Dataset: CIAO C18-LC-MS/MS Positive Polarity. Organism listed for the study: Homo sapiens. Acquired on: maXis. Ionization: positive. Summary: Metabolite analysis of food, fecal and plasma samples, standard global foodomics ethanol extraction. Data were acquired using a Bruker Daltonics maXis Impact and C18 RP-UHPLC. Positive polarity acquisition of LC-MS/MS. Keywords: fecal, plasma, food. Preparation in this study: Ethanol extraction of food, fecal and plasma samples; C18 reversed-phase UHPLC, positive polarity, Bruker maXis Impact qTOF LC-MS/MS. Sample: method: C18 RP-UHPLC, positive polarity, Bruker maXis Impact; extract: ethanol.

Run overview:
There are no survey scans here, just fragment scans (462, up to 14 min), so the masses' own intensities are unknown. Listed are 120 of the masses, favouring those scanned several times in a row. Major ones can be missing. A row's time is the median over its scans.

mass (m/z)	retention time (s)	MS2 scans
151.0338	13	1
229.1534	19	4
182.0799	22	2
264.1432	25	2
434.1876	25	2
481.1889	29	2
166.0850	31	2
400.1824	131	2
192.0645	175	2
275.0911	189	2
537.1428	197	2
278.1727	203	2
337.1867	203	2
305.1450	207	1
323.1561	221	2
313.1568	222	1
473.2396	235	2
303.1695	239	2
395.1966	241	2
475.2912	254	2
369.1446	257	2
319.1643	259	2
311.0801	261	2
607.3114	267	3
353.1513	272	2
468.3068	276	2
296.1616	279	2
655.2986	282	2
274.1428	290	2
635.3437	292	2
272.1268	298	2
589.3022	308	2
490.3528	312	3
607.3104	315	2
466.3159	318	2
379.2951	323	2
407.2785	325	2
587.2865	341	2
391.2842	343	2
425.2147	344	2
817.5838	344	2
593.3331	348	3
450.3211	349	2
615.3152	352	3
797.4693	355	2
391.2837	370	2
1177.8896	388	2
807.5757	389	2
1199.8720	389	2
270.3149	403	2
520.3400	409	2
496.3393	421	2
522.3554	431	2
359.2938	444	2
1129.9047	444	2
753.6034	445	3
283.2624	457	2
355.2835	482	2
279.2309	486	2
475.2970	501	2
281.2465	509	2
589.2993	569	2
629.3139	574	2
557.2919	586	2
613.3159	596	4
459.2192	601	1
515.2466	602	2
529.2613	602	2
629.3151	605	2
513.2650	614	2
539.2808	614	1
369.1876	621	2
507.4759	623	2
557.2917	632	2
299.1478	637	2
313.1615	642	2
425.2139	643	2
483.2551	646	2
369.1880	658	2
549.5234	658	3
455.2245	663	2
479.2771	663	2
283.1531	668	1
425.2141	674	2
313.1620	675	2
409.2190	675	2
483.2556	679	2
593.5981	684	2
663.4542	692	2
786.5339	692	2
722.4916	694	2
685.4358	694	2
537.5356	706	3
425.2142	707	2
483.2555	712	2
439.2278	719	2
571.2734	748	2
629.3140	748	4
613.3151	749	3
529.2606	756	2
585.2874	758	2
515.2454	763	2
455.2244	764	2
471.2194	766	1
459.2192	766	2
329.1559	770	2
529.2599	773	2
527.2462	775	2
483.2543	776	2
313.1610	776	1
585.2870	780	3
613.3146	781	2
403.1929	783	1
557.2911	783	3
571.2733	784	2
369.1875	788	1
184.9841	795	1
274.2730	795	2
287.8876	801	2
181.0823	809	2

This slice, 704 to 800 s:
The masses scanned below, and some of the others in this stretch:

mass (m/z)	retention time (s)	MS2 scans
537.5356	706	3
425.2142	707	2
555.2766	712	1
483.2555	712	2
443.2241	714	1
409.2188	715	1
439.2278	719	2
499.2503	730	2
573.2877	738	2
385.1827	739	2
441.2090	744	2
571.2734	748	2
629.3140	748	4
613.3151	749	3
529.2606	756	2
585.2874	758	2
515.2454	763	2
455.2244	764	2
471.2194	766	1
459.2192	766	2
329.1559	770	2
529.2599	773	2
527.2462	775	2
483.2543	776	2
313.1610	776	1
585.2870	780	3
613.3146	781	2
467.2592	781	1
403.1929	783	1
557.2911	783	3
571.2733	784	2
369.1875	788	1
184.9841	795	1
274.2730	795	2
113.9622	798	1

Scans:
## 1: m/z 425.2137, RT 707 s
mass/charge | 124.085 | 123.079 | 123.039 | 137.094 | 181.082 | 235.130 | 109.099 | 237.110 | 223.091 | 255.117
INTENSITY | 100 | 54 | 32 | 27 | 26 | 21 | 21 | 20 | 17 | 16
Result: Likely formula C20H34O8 ([M+Na]+, ion C20H34NaO8+). This scan alone may not settle the call. Estimated probability 0.82.
Peak assignments: 137.094 C9H13O+ | 223.091 C10H16NaO4+ | 235.130 C14H19O3+

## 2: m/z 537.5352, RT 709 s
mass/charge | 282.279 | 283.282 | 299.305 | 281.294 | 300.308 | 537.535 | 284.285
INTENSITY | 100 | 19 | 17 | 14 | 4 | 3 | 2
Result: Best ion formula, uncertain: C34H69N2O2+. This scan alone may not settle the call.

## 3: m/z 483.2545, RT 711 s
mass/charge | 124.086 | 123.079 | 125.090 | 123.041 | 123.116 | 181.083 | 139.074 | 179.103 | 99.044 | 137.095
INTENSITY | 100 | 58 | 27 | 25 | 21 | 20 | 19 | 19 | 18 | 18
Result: Low-mass fragments fit 124.086 C6H10N3+, 123.116 C9H15+, 99.044 C5H7O2+. Formula: undetermined. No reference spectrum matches.

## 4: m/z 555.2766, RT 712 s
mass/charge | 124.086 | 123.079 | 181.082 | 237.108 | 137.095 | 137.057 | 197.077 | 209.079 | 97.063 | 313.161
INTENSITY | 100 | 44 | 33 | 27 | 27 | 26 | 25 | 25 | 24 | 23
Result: Formula: undetermined. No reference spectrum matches.

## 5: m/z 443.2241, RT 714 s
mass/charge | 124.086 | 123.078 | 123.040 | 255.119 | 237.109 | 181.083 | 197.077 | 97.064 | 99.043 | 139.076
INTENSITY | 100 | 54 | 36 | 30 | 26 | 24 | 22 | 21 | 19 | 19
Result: Formula: undetermined. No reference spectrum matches.

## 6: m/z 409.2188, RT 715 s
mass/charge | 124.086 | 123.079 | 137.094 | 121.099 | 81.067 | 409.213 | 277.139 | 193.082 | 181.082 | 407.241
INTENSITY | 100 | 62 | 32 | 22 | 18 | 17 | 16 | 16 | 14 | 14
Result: Formula: undetermined. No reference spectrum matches.

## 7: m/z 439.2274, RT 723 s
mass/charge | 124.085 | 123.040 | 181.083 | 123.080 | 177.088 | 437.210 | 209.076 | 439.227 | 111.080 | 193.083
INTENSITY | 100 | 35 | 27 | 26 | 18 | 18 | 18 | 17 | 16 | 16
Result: Low-mass fragments fit 124.085 C6H10N3+, 111.080 C7H11O+. Formula: undetermined. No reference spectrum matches.

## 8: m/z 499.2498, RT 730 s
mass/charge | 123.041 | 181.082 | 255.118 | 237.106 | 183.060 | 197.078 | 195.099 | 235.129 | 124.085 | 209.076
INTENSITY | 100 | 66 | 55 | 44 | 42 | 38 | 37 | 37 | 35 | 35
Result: Low-mass fragments fit 124.085 C6H10N3+. Formula candidates: C23H40NaO10+ 0.10. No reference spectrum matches.

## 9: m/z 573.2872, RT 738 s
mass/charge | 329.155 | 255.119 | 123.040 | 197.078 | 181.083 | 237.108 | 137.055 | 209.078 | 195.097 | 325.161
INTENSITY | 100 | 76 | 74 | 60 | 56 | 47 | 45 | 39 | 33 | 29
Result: Formula candidates: C26H46NaO12+ 0.25. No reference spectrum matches.

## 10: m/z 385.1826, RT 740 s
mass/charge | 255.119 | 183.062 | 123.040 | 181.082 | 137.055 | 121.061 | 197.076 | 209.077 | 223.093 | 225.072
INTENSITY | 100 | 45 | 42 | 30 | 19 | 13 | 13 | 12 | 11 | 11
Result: Best ion formula, uncertain: C17H30NaO8+. Estimated probability 0.60.
Peak assignments: 121.061 C6H10NaO+ | 183.062 C7H12NaO4+ | 223.093 C10H16NaO4+ | 225.072 C9H14NaO5+

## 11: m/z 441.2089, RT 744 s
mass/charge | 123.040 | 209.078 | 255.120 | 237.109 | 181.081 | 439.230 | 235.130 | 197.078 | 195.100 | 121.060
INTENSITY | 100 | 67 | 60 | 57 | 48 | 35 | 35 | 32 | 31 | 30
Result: Likely formula C20H34O9 ([M+Na]+, ion C20H34NaO9+). This scan alone may not settle the call. Estimated probability 0.76.
Peak assignments: 235.130 C14H19O3+

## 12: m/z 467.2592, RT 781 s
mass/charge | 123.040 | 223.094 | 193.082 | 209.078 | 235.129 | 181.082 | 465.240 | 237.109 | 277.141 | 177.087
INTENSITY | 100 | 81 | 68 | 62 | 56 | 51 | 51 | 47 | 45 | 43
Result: Formula: undetermined. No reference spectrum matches.

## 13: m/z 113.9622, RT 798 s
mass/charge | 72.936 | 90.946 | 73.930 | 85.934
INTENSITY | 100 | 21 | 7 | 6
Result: Reads as iron adduct ion (FeC2H4NO+). Estimated probability 0.97.

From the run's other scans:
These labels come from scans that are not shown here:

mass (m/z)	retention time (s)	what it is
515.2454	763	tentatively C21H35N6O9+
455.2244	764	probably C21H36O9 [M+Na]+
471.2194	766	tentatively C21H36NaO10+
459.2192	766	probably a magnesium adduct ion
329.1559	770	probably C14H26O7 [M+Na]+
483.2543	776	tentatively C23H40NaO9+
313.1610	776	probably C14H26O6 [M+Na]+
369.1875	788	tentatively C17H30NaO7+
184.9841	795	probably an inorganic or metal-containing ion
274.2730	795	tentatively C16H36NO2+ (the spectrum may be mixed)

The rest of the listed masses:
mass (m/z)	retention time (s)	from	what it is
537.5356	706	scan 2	tentatively C34H69N2O2+
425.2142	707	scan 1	probably C20H34O8 [M+Na]+
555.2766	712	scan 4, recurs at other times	not assigned (perhaps background, or a peak's tail)
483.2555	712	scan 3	not assigned
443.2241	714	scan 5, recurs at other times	not assigned (perhaps background, or a peak's tail)
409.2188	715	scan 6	not assigned
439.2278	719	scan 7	not assigned
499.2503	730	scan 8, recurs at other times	not assigned (perhaps background, or a peak's tail)
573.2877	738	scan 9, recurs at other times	not assigned (perhaps background, or a peak's tail)
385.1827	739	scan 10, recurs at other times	tentatively C17H30NaO8+ (perhaps background, or a peak's tail)
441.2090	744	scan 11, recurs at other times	probably C20H34O9 [M+Na]+ (perhaps background, or a peak's tail)
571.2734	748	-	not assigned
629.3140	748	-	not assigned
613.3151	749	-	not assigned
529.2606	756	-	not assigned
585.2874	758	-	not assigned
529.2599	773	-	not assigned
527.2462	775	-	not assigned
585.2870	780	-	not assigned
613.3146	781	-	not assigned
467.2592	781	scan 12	not assigned
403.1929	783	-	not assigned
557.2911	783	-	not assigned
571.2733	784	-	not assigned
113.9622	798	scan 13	probably an iron adduct ion